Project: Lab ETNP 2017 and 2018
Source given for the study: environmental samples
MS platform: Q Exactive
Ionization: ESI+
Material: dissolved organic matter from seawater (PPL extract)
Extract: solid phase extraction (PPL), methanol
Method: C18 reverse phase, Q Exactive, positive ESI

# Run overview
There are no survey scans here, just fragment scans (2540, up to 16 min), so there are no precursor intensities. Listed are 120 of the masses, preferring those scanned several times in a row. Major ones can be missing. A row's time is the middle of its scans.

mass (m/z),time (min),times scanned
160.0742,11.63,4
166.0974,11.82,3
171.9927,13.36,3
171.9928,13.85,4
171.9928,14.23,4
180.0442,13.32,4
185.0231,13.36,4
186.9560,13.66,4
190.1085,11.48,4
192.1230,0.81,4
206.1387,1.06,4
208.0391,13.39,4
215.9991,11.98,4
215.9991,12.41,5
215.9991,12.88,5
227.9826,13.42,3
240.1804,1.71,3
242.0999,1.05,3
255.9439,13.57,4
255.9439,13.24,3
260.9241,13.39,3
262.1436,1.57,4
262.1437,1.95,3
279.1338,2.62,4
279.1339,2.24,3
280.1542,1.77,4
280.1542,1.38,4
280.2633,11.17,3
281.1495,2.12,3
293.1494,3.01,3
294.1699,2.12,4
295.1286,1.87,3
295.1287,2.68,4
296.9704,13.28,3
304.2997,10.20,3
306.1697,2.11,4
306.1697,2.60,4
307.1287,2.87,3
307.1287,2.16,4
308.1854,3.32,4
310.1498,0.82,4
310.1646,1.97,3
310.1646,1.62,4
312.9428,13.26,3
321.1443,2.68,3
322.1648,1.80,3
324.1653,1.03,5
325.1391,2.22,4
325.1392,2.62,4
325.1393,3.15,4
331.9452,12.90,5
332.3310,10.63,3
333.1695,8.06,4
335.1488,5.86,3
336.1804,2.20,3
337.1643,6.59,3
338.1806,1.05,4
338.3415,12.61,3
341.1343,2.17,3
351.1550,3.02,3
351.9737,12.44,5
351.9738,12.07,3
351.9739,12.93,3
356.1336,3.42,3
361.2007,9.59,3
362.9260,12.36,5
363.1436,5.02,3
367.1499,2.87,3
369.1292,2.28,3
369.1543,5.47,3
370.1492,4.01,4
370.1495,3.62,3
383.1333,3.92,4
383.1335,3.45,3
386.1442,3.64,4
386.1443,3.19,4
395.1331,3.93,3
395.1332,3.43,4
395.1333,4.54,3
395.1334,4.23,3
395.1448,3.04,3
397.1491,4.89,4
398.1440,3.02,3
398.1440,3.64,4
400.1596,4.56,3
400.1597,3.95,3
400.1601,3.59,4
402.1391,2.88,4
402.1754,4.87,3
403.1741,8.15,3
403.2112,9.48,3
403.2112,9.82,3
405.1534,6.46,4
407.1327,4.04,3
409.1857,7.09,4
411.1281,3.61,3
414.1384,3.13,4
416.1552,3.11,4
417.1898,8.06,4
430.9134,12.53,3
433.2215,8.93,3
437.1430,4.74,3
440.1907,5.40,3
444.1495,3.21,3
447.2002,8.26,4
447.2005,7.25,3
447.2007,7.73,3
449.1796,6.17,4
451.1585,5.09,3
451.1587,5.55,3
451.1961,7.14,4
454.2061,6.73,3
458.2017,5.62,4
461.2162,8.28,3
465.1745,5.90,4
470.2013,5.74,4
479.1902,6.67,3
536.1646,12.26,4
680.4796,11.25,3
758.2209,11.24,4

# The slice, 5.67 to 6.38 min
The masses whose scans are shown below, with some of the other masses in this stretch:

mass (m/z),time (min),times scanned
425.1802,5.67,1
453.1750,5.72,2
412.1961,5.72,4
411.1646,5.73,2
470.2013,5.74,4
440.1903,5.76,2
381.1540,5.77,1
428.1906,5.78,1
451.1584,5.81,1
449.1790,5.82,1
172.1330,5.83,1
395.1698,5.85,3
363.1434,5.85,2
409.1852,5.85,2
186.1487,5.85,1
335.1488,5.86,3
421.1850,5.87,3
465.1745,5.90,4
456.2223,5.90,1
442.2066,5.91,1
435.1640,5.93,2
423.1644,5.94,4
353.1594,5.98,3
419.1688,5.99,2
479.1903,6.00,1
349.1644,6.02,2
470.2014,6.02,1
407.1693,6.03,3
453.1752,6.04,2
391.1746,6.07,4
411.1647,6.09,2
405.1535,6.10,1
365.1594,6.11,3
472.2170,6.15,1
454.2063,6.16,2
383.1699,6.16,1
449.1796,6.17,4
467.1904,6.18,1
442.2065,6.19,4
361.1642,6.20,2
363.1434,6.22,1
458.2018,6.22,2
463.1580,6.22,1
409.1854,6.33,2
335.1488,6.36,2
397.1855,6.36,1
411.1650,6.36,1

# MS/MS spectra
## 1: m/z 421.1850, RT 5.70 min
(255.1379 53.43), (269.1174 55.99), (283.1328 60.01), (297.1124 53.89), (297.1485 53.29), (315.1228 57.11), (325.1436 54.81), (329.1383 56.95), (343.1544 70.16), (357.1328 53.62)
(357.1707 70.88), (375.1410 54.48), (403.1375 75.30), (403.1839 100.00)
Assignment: Best ion formula, uncertain: C22H29O8+. Confidence 0.54.
Fragment ions:
255.1379 C17H19O2+ (C5H10O6 lost)
269.1174 C17H17O3+ (C5H12O5 lost)
283.1328 C18H19O3+ (C4H10O5 lost)
297.1485 C19H21O3+ (C3H8O5 lost)
315.1228 C18H19O5+ (C4H10O3 lost)
325.1436 C20H21O4+
329.1383 C19H21O5+ (C3H8O3 lost)
343.1544 C20H23O5+ (C2H6O3 lost)
357.1328 C20H21O6+
357.1707 C21H25O5+ (CH2O2 + H2O lost)

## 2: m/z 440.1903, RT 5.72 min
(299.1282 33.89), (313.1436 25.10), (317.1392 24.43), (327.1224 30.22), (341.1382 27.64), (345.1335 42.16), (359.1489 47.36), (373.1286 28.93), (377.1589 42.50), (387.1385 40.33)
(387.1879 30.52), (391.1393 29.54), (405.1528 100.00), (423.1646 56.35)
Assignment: The ion is C21H30NO9+. Confidence 1.00.
Fragment ions:
299.1282 C18H19O4+
313.1436 C19H21O4+
317.1392 C18H21O5+ (C3H9NO4 lost)
327.1224 C19H19O5+
341.1382 C20H21O5+
345.1335 C19H21O6+
359.1489 C20H23O6+
373.1286 C20H21O7+
377.1589 C20H25O7+ (CH5NO2 lost)
387.1879 C18H29NO8+•
391.1393 C20H23O8+
423.1646 C21H27O9+ (NH3 lost)

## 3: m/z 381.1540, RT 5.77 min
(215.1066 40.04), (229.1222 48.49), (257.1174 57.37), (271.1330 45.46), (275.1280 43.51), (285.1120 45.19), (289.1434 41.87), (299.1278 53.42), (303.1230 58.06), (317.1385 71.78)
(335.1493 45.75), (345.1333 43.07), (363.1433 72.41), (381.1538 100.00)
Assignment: The ion is C19H25O8+. Confidence 1.00.
Fragment ions:
215.1066 C14H15O2+ (C5H10O6 lost)
229.1222 C15H17O2+ (C4H8O6 lost)
257.1174 C16H17O3+ (C3H8O5 lost)
271.1330 C17H19O3+ (C2H6O5 lost)
275.1280 C16H19O4+ (C3H6O4 lost)
285.1120 C17H17O4+
289.1434 C17H21O4+ (C2H4O4 lost)
299.1278 C18H19O4+
303.1230 C17H19O5+ (C2H6O3 lost)
317.1385 C18H21O5+ (CH2O2 + H2O lost)
335.1493 C18H23O6+ (CH2O2 lost)
345.1333 C19H21O6+ (2 H2O lost)
363.1433 C19H23O7+ (H2O lost)
381.1538 C19H25O8+ (precursor)

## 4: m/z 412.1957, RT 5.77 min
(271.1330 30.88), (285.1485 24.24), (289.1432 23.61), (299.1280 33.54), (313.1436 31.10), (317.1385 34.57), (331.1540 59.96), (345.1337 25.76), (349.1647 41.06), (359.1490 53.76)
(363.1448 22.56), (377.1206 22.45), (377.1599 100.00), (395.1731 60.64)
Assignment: Ion C20H30NO8+, likely [M+NH4]+ of C20H26O8; structure open. Confidence 0.98.
Fragment ions:
271.1330 C17H19O3+
285.1485 C18H21O3+
289.1432 C17H21O4+ (C3H9NO4 lost)
299.1280 C18H19O4+
313.1436 C19H21O4+
317.1385 C18H21O5+
331.1540 C19H23O5+
345.1337 C19H21O6+
349.1647 C19H25O6+ (CH5NO2 lost)
359.1490 C20H23O6+ (2 H2O + NH3 lost)
363.1448 C19H23O7+
377.1599 C20H25O7+ (H2O + NH3 lost)

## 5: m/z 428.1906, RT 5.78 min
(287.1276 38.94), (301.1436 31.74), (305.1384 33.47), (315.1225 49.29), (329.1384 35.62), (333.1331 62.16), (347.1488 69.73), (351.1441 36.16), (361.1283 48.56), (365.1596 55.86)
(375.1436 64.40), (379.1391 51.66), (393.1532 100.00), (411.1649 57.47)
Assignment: Ion C20H30NO9+, likely [M+NH4]+ of C20H26O9; structure open. Confidence 0.97.
Fragment ions:
287.1276 C17H19O4+
301.1436 C18H21O4+
305.1384 C17H21O5+ (C3H9NO4 lost)
315.1225 C18H19O5+
329.1384 C19H21O5+
333.1331 C18H21O6+
347.1488 C19H23O6+
351.1441 C18H23O7+ (C2H7NO2 lost)
361.1283 C19H21O7+
365.1596 C19H25O7+ (CH5NO2 lost)
375.1436 C20H23O7+ (2 H2O + NH3 lost)
379.1391 C19H23O8+
393.1532 C20H25O8+ (H2O + NH3 lost)
411.1649 C20H27O9+ (NH3 lost)

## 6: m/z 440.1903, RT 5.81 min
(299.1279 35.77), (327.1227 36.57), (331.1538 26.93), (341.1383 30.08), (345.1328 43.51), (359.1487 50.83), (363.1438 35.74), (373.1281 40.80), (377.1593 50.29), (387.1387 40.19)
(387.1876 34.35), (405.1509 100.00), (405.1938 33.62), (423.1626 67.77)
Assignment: Ion C21H30NO9+, likely [M+NH4]+ of C21H26O9; structure open. Confidence 0.95.
Fragment ions:
299.1279 C18H19O4+
327.1227 C19H19O5+
331.1538 C19H23O5+ (C2H7NO4 lost)
341.1383 C20H21O5+
345.1328 C19H21O6+
359.1487 C20H23O6+
363.1438 C19H23O7+ (C2H7NO2 lost)
373.1281 C20H21O7+
377.1593 C20H25O7+ (CH5NO2 lost)

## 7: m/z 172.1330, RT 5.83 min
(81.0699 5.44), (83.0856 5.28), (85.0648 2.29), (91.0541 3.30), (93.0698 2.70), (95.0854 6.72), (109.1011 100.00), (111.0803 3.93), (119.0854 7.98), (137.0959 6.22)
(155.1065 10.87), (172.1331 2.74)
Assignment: Ion C9H18NO2+, likely [M+NH4]+ of C9H14O2; structure open. Confidence 0.83.
Fragment ions:
81.0699 C6H9+ (C3H9NO2 lost)
83.0856 C6H11+ (C3H7NO2 lost)
95.0854 C7H11+ (C2H7NO2 lost)
109.1011 C8H13+ (CH5NO2 lost)
119.0854 C9H11+ (2 H2O + NH3 lost)
137.0959 C9H13O+ (H2O + NH3 lost)
155.1065 C9H15O2+ (NH3 lost)
172.1331 C9H18NO2+ (precursor)

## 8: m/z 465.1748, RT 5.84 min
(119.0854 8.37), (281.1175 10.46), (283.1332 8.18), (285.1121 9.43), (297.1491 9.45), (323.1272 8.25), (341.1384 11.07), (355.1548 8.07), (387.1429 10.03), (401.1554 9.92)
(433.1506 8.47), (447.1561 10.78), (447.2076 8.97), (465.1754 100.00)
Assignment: Likely metal adduct ion. Confidence 0.57.

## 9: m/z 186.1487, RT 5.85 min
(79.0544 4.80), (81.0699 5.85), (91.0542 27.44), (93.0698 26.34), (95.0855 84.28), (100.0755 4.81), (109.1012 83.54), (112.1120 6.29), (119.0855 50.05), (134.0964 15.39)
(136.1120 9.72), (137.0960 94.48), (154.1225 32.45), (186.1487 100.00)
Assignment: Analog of gabapentin (NCC1(CC(=O)O)CCCCC1); mass difference +14.0157, +CH2. Formula C10H19NO2, [M+H]+. The formula is firmer than the structure.
Fragment ions:
79.0544 C6H7+
81.0699 C6H9+ (C4H11NO2 lost)
91.0542 C7H7+
93.0698 C7H9+
95.0855 C7H11+ (C3H9NO2 lost)
109.1012 C8H13+ (C2H7NO2 lost)
112.1120 C7H14N+ (C3H6O2 lost)
119.0855 C9H11+
136.1120 C9H14N+
137.0960 C9H13O+
154.1225 C9H16NO+ (CH4O lost)
186.1487 C10H20NO2+ (precursor)

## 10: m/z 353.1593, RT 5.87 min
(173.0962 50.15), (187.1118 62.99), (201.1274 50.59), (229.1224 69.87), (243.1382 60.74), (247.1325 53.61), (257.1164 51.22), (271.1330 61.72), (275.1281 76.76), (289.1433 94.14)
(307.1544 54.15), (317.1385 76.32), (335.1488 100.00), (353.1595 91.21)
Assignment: Ion C18H25O7+, likely [M+H]+ of C18H24O7; structure open. Confidence 0.90.
Fragment ions:
173.0962 C12H13O+ (C6H12O6 lost)
187.1118 C13H15O+ (C5H10O6 lost)
201.1274 C14H17O+ (C4H8O6 lost)
229.1224 C15H17O2+ (C3H8O5 lost)
243.1382 C16H19O2+ (C2H6O5 lost)
247.1325 C15H19O3+ (C3H6O4 lost)
257.1164 C16H17O3+
271.1330 C17H19O3+
275.1281 C16H19O4+ (C2H6O3 lost)
289.1433 C17H21O4+ (CH2O2 + H2O lost)
307.1544 C17H23O5+ (CH2O2 lost)
317.1385 C18H21O5+ (2 H2O lost)
335.1488 C18H23O6+ (H2O lost)
353.1595 C18H25O7+ (precursor)

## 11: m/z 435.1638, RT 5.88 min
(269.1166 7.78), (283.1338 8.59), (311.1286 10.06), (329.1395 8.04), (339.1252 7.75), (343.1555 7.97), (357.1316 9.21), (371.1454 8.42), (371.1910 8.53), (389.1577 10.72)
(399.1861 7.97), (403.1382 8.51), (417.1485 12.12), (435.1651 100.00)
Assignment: Probably not a sample metabolite as such: calcium adduct ion, CaC16H31N2O9+. Confidence 0.56.

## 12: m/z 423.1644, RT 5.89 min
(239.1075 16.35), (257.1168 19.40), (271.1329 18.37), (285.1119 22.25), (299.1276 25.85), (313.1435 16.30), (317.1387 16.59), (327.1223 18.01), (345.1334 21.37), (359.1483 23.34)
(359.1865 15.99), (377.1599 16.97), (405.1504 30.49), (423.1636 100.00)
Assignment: Ion C21H27O9+, likely [M+H]+ of C21H26O9; structure open. Confidence 0.77.
Fragment ions:
239.1075 C16H15O2+ (C5H12O7 lost)
257.1168 C16H17O3+ (C5H10O6 lost)
271.1329 C17H19O3+ (C4H8O6 lost)
285.1119 C17H17O4+ (C4H10O5 lost)
299.1276 C18H19O4+ (C3H8O5 lost)
313.1435 C19H21O4+ (C2H6O5 lost)
317.1387 C18H21O5+ (C3H6O4 lost)
327.1223 C19H19O5+
345.1334 C19H21O6+ (C2H6O3 lost)
359.1483 C20H23O6+ (CH2O2 + H2O lost)
377.1599 C20H25O7+ (CH2O2 lost)
423.1636 C21H27O9+ (precursor)

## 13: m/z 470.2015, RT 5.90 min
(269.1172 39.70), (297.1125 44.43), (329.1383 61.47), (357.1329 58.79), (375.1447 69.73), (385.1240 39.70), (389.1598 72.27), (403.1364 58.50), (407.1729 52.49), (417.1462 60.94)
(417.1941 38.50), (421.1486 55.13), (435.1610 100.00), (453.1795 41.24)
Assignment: The ion is C22H32NO10+. Confidence 1.00.
Fragment ions:
329.1383 C19H21O5+
357.1329 C20H21O6+
375.1447 C20H23O7+
389.1598 C21H25O7+
421.1486 C21H25O9+

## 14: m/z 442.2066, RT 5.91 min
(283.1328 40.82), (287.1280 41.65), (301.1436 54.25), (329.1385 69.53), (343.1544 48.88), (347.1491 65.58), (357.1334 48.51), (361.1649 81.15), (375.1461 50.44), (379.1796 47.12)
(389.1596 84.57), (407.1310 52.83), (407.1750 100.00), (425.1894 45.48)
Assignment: Ion C21H32NO9+, likely [M+NH4]+ of C21H28O9; structure open. Confidence 0.96.
Fragment ions:
283.1328 C18H19O3+
301.1436 C18H21O4+
329.1385 C19H21O5+
343.1544 C20H23O5+
347.1491 C19H23O6+
357.1334 C20H21O6+
361.1649 C20H25O6+
389.1596 C21H25O7+ (2 H2O + NH3 lost)

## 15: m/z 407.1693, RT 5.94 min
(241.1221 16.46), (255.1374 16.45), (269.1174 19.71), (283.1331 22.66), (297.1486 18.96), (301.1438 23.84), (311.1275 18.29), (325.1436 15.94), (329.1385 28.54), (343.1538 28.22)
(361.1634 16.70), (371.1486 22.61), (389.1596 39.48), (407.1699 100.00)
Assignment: The ion is C21H27O8+. Confidence 1.00.
Fragment ions:
241.1221 C16H17O2+ (C5H10O6 lost)
255.1374 C17H19O2+ (C4H8O6 lost)
269.1174 C17H17O3+ (C4H10O5 lost)
283.1331 C18H19O3+ (C3H8O5 lost)
297.1486 C19H21O3+ (C2H6O5 lost)
301.1438 C18H21O4+ (C3H6O4 lost)
311.1275 C19H19O4+
325.1436 C20H21O4+
329.1385 C19H21O5+ (C2H6O3 lost)
343.1538 C20H23O5+ (CH2O2 + H2O lost)
371.1486 C21H23O6+ (2 H2O lost)
389.1596 C21H25O7+ (H2O lost)
407.1699 C21H27O8+ (precursor)

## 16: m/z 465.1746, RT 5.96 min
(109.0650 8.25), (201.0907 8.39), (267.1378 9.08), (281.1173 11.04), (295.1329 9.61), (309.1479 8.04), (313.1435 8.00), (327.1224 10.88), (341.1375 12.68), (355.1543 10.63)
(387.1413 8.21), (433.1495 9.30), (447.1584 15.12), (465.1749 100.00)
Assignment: Best ion formula, uncertain: C23H29O10+. This scan alone may not settle the call. Confidence 0.85.
Fragment ions:
109.0650 C7H9O+
201.0907 C13H13O2+
267.1378 C18H19O2+ (C5H10O8 lost)
281.1173 C18H17O3+ (C5H12O7 lost)
295.1329 C19H19O3+ (C4H10O7 lost)
309.1479 C20H21O3+ (C3H8O7 lost)
313.1435 C19H21O4+ (C4H8O6 lost)
327.1224 C19H19O5+ (C4H10O5 lost)
341.1375 C20H21O5+ (C3H8O5 lost)
355.1543 C21H23O5+ (C2H6O5 lost)
433.1495 C22H25O9+ (CH4O lost)
465.1749 C23H29O10+ (precursor)

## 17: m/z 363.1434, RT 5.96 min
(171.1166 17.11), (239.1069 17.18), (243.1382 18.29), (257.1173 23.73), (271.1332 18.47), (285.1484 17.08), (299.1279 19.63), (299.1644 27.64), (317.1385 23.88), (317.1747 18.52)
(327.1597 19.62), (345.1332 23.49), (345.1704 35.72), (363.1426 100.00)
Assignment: Ion C19H23O7+, likely [M+H]+ of C19H22O7; structure open. Confidence 0.84.
Fragment ions:
171.1166 C13H15+ (C6H8O7 lost)
239.1069 C16H15O2+ (C3H8O5 lost)
243.1382 C16H19O2+ (C3H4O5 lost)
257.1173 C16H17O3+ (C3H6O4 lost)
271.1332 C17H19O3+ (C2H4O4 lost)
285.1484 C18H21O3+ (CH2O4 lost)
299.1279 C18H19O4+ (CH2O2 + H2O lost)
317.1385 C18H21O5+ (CH2O2 lost)
345.1332 C19H21O6+ (H2O lost)
363.1426 C19H23O7+ (precursor)

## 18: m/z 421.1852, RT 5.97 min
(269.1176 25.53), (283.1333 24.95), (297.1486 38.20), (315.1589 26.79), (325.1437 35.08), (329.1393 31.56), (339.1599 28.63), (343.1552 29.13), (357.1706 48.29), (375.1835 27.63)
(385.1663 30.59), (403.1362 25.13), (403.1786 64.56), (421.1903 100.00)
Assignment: Ion C22H29O8+, likely [M+H]+ of C22H28O8; structure open. Confidence 0.94.
Fragment ions:
269.1176 C17H17O3+ (C5H12O5 lost)
283.1333 C18H19O3+ (C4H10O5 lost)
297.1486 C19H21O3+ (C3H8O5 lost)
315.1589 C19H23O4+ (C3H6O4 lost)
325.1437 C20H21O4+
329.1393 C19H21O5+ (C3H8O3 lost)
339.1599 C21H23O4+
357.1706 C21H25O5+ (CH2O2 + H2O lost)
421.1903 C22H29O8+ (precursor)

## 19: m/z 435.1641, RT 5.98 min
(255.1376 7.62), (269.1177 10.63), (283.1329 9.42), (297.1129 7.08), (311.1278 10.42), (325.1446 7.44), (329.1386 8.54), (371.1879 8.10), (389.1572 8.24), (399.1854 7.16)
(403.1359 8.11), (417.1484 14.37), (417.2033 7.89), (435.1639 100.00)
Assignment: Likely metal adduct ion. Confidence 0.58.

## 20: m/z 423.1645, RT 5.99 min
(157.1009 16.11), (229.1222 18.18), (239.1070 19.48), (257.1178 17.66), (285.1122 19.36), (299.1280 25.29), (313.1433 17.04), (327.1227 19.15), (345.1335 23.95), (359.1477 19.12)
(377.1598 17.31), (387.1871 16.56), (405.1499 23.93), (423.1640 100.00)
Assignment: Ion C21H27O9+, likely [M+H]+ of C21H26O9; structure open. Confidence 0.85.
Fragment ions:
157.1009 C12H13+
229.1222 C15H17O2+ (C6H10O7 lost)
239.1070 C16H15O2+ (C5H12O7 lost)
257.1178 C16H17O3+ (C5H10O6 lost)
285.1122 C17H17O4+ (C4H10O5 lost)
299.1280 C18H19O4+ (C3H8O5 lost)
313.1433 C19H21O4+ (C2H6O5 lost)
327.1227 C19H19O5+
345.1335 C19H21O6+ (C2H6O3 lost)
377.1598 C20H25O7+ (CH2O2 lost)
423.1640 C21H27O9+ (precursor)

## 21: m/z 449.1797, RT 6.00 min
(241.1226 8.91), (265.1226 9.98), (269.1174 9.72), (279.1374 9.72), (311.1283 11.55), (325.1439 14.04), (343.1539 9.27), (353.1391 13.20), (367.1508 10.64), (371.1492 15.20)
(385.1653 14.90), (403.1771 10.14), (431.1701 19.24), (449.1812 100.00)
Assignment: Best ion formula, uncertain: C23H29O9+. This scan alone may not settle the call. Confidence 0.87.
Fragment ions:
241.1226 C16H17O2+
265.1226 C18H17O2+ (C5H12O7 lost)
269.1174 C17H17O3+ (C6H12O6 lost)
279.1374 C19H19O2+ (C4H10O7 lost)
311.1283 C19H19O4+ (C4H10O5 lost)
325.1439 C20H21O4+ (C3H8O5 lost)
343.1539 C20H23O5+ (C3H6O4 lost)
353.1391 C21H21O5+
371.1492 C21H23O6+ (C2H6O3 lost)
385.1653 C22H25O6+ (CH2O2 + H2O lost)
431.1701 C23H27O8+ (H2O lost)
449.1812 C23H29O9+ (precursor)

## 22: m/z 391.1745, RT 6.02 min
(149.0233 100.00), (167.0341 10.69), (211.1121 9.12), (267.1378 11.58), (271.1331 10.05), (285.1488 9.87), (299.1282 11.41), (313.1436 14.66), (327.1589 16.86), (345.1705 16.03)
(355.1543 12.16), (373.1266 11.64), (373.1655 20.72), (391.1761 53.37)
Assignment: The ion is C21H27O7+. Confidence 1.00.
Fragment ions:
149.0233 C8H5O3+
167.0341 C8H7O4+
211.1121 C15H15O+ (C6H12O6 lost)
267.1378 C18H19O2+ (C3H8O5 lost)
271.1331 C17H19O3+ (C4H8O4 lost)
285.1488 C18H21O3+ (C3H6O4 lost)
299.1282 C18H19O4+ (C3H8O3 lost)
313.1436 C19H21O4+ (C2H6O3 lost)
327.1589 C20H23O4+ (CH2O2 + H2O lost)
345.1705 C20H25O5+ (CH2O2 lost)
355.1543 C21H23O5+ (2 H2O lost)
373.1655 C21H25O6+ (H2O lost)
391.1761 C21H27O7+ (precursor)

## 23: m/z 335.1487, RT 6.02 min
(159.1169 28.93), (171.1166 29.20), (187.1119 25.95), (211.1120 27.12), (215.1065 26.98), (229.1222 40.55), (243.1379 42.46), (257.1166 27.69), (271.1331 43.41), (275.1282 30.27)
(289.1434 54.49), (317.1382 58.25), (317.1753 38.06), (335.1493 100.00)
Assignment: The ion is C18H23O6+. Confidence 1.00.
Fragment ions:
159.1169 C12H15+ (C6H8O6 lost)
171.1166 C13H15+ (C5H8O6 lost)
187.1119 C13H15O+ (C5H8O5 lost)
211.1120 C15H15O+ (C3H8O5 lost)
215.1065 C14H15O2+ (C4H8O4 lost)
229.1222 C15H17O2+ (C3H6O4 lost)
243.1379 C16H19O2+ (C2H4O4 lost)
257.1166 C16H17O3+ (C2H6O3 lost)
271.1331 C17H19O3+ (CH2O2 + H2O lost)
275.1282 C16H19O4+ (C2H4O2 lost)
289.1434 C17H21O4+ (CH2O2 lost)
317.1382 C18H21O5+ (H2O lost)
335.1493 C18H23O6+ (precursor)

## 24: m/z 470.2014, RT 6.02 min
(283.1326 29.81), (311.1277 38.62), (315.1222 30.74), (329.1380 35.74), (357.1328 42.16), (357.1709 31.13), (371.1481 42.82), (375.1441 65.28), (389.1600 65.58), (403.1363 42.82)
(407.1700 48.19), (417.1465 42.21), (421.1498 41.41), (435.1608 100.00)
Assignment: Ion C22H32NO10+, likely [M+NH4]+ of C22H28O10; structure open. Confidence 0.93.
Fragment ions:
311.1277 C19H19O4+
329.1380 C19H21O5+
357.1328 C20H21O6+
371.1481 C21H23O6+
375.1441 C20H23O7+
389.1600 C21H25O7+
407.1700 C21H27O8+ (CH5NO2 lost)
421.1498 C21H25O9+

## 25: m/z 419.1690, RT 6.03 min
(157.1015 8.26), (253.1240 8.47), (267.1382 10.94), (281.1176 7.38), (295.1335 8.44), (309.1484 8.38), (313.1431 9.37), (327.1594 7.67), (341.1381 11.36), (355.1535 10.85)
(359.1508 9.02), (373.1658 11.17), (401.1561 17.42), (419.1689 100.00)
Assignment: Best ion formula, uncertain: C22H27O8+. This scan alone may not settle the call. Confidence 0.90.
Fragment ions:
157.1015 C12H13+
267.1382 C18H19O2+ (C4H8O6 lost)
281.1176 C18H17O3+ (C4H10O5 lost)
295.1335 C19H19O3+ (C3H8O5 lost)
309.1484 C20H21O3+ (C2H6O5 lost)
313.1431 C19H21O4+ (C3H6O4 lost)
327.1594 C20H23O4+ (C2H4O4 lost)
341.1381 C20H21O5+ (C2H6O3 lost)
355.1535 C21H23O5+ (CH2O2 + H2O lost)
419.1689 C22H27O8+ (precursor)

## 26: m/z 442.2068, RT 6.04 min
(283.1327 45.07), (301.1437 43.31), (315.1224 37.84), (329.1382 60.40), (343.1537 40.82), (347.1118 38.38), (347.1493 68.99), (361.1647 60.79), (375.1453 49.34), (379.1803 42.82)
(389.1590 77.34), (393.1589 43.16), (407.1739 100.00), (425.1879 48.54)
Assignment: Ion C21H32NO9+, likely [M+NH4]+ of C21H28O9; structure open. Confidence 0.95.
Fragment ions:
283.1327 C18H19O3+
301.1437 C18H21O4+
315.1224 C18H19O5+
329.1382 C19H21O5+
343.1537 C20H23O5+
347.1118 C18H19O7+
347.1493 C19H23O6+
361.1647 C20H25O6+
389.1590 C21H25O7+ (2 H2O + NH3 lost)

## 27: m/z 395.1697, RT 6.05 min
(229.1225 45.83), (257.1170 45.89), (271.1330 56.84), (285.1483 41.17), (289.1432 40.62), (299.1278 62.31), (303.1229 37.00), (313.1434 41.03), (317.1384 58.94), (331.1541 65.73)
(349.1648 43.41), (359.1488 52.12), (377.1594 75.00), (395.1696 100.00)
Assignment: The ion is C20H27O8+. Confidence 1.00.
Fragment ions:
229.1225 C15H17O2+ (C5H10O6 lost)
257.1170 C16H17O3+ (C4H10O5 lost)
271.1330 C17H19O3+ (C3H8O5 lost)
285.1483 C18H21O3+ (C2H6O5 lost)
289.1432 C17H21O4+ (C3H6O4 lost)
299.1278 C18H19O4+
303.1229 C17H19O5+ (C3H8O3 lost)
313.1434 C19H21O4+
317.1384 C18H21O5+ (C2H6O3 lost)
331.1541 C19H23O5+ (CH2O2 + H2O lost)
349.1648 C19H25O6+ (CH2O2 lost)
359.1488 C20H23O6+ (2 H2O lost)
377.1594 C20H25O7+ (H2O lost)
395.1696 C20H27O8+ (precursor)

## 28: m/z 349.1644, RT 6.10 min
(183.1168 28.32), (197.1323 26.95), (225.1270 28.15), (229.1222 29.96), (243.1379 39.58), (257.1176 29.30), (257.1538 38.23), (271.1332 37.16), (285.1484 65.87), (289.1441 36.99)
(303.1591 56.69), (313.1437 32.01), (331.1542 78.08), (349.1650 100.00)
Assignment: The ion is C19H25O6+. Confidence 1.00.
Fragment ions:
183.1168 C14H15+ (C5H10O6 lost)
197.1323 C15H17+ (C4H8O6 lost)
225.1270 C16H17O+ (C3H8O5 lost)
229.1222 C15H17O2+ (C4H8O4 lost)
243.1379 C16H19O2+ (C3H6O4 lost)
257.1176 C16H17O3+ (C3H8O3 lost)
257.1538 C17H21O2+ (C2H4O4 lost)
271.1332 C17H19O3+ (C2H6O3 lost)
285.1484 C18H21O3+ (CH2O2 + H2O lost)
289.1441 C17H21O4+ (C2H4O2 lost)
303.1591 C18H23O4+ (CH2O2 lost)
313.1437 C19H21O4+ (2 H2O lost)
331.1542 C19H23O5+ (H2O lost)
349.1650 C19H25O6+ (precursor)

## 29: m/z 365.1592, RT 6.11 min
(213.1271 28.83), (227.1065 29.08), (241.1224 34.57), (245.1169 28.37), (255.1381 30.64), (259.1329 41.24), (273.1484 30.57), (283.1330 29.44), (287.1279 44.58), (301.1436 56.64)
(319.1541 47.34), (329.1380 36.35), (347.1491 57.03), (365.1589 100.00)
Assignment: The ion is C19H25O7+. Confidence 1.00.
Fragment ions:
213.1271 C15H17O+ (C4H8O6 lost)
227.1065 C15H15O2+ (C4H10O5 lost)
241.1224 C16H17O2+ (C3H8O5 lost)
245.1169 C15H17O3+ (C4H8O4 lost)
255.1381 C17H19O2+ (C2H6O5 lost)
259.1329 C16H19O3+ (C3H6O4 lost)
273.1484 C17H21O3+ (C2H4O4 lost)
283.1330 C18H19O3+
287.1279 C17H19O4+ (C2H6O3 lost)
301.1436 C18H21O4+ (CH2O2 + H2O lost)
319.1541 C18H23O5+ (CH2O2 lost)
329.1380 C19H21O5+ (2 H2O lost)
347.1491 C19H23O6+ (H2O lost)
365.1589 C19H25O7+ (precursor)

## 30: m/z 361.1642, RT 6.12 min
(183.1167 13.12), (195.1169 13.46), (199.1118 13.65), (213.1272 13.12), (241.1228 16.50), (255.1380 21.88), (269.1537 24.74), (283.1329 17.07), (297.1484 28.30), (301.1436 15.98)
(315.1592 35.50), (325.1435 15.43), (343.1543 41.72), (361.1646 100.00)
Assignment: The ion is C20H25O6+. Confidence 1.00.
Fragment ions:
183.1167 C14H15+ (C6H10O6 lost)
195.1169 C15H15+ (C5H10O6 lost)
199.1118 C14H15O+ (C6H10O5 lost)
213.1272 C15H17O+ (C5H8O5 lost)
241.1228 C16H17O2+ (C4H8O4 lost)
255.1380 C17H19O2+ (C3H6O4 lost)
269.1537 C18H21O2+ (C2H4O4 lost)
283.1329 C18H19O3+ (C2H6O3 lost)
297.1484 C19H21O3+ (CH2O2 + H2O lost)
301.1436 C18H21O4+ (C2H4O2 lost)
315.1592 C19H23O4+ (CH2O2 lost)
325.1435 C20H21O4+ (2 H2O lost)
343.1543 C20H23O5+ (H2O lost)
361.1646 C20H25O6+ (precursor)

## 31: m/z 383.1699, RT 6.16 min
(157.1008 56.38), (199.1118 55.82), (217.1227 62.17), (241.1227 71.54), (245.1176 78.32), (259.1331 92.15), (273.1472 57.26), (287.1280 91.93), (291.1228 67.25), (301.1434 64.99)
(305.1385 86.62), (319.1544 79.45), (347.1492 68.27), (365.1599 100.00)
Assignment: Ion C19H27O8+, likely [M+H]+ of C19H26O8; structure open. Confidence 0.96.
Fragment ions:
157.1008 C12H13+
199.1118 C14H15O+ (C5H12O7 lost)
217.1227 C14H17O2+ (C5H10O6 lost)
241.1227 C16H17O2+
245.1176 C15H17O3+ (C4H10O5 lost)
259.1331 C16H19O3+ (C3H8O5 lost)
287.1280 C17H19O4+
291.1228 C16H19O5+ (C3H8O3 lost)
301.1434 C18H21O4+
305.1385 C17H21O5+ (C2H6O3 lost)
319.1544 C18H23O5+ (CH2O2 + H2O lost)
347.1492 C19H23O6+ (2 H2O lost)
365.1599 C19H25O7+ (H2O lost)

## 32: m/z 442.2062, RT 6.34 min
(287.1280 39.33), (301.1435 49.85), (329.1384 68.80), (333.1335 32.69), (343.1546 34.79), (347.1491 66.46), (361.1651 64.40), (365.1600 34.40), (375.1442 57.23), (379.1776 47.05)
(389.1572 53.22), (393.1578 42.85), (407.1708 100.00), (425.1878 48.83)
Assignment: Ion C21H32NO9+, likely [M+NH4]+ of C21H28O9; structure open. Confidence 0.94.
Fragment ions:
301.1435 C18H21O4+
329.1384 C19H21O5+
333.1335 C18H21O6+
343.1546 C20H23O5+
347.1491 C19H23O6+
361.1651 C20H25O6+
365.1600 C19H25O7+ (C2H7NO2 lost)
375.1442 C20H23O7+
407.1708 C21H27O8+ (H2O + NH3 lost)

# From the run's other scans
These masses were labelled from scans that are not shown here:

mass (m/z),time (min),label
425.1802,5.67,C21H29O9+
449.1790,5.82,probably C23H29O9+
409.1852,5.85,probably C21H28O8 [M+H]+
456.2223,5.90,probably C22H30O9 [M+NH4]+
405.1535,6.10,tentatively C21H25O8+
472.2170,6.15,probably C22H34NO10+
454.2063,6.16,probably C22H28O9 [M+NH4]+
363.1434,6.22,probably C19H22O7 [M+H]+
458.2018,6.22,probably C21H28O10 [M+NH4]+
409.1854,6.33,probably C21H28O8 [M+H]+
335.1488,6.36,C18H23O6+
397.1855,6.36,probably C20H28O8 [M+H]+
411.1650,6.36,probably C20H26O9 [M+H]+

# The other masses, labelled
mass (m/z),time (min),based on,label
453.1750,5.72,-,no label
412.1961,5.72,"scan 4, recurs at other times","probably C20H26O8 [M+NH4]+ (perhaps background, or a peak's tail)"
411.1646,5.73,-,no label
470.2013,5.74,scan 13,C22H32NO10+
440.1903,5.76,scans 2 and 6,probably C21H26O9 [M+NH4]+
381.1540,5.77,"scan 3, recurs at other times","C19H25O8+ (perhaps background, or a peak's tail)"
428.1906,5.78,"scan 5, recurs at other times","probably C20H26O9 [M+NH4]+ (perhaps background, or a peak's tail)"
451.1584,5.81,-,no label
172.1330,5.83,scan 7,probably C9H14O2 [M+NH4]+
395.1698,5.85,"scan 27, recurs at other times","C20H27O8+ (perhaps background, or a peak's tail)"
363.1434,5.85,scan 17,probably C19H22O7 [M+H]+
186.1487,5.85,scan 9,probably C10H19NO2 [M+H]+
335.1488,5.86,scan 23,C18H23O6+
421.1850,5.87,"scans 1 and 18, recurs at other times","probably C22H28O8 [M+H]+ (perhaps background, or a peak's tail)"
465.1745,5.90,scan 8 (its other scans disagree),probably a metal adduct ion
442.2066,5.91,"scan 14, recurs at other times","probably C21H28O9 [M+NH4]+ (perhaps background, or a peak's tail)"
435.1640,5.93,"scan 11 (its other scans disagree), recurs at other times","probably a calcium adduct ion (perhaps background, or a peak's tail)"
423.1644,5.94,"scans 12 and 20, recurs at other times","probably C21H26O9 [M+H]+ (perhaps background, or a peak's tail)"
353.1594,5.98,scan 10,probably C18H24O7 [M+H]+
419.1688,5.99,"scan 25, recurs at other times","tentatively C22H27O8+ (perhaps background, or a peak's tail)"
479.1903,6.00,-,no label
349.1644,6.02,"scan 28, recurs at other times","C19H25O6+ (perhaps background, or a peak's tail)"
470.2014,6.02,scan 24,probably C22H28O10 [M+NH4]+
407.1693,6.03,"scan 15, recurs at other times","C21H27O8+ (perhaps background, or a peak's tail)"
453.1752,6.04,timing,probably [M+H]+ of the molecule that gives 470.2014 (C22H28O10)
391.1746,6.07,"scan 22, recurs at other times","C21H27O7+ (perhaps background, or a peak's tail)"
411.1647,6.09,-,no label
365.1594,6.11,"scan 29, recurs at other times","C19H25O7+ (perhaps background, or a peak's tail)"
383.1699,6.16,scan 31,probably C19H26O8 [M+H]+
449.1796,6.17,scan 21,tentatively C23H29O9+
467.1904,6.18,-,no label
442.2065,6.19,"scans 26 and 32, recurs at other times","probably C21H28O9 [M+NH4]+ (perhaps background, or a peak's tail)"
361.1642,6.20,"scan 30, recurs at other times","C20H25O6+ (perhaps background, or a peak's tail)"
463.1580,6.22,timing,probably [M+Na]+ of the molecule that gives 458.2018 (C21H28O10)

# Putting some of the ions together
- At 6.02 min, 2 masses probably come from one molecule, C22H28O10: 470.2014 [M+NH4]+ and 453.1752 [M+H]+.
- At 6.22 min, 2 masses probably come from one molecule, C21H28O10: 458.2018 [M+NH4]+ and 463.1580 [M+Na]+.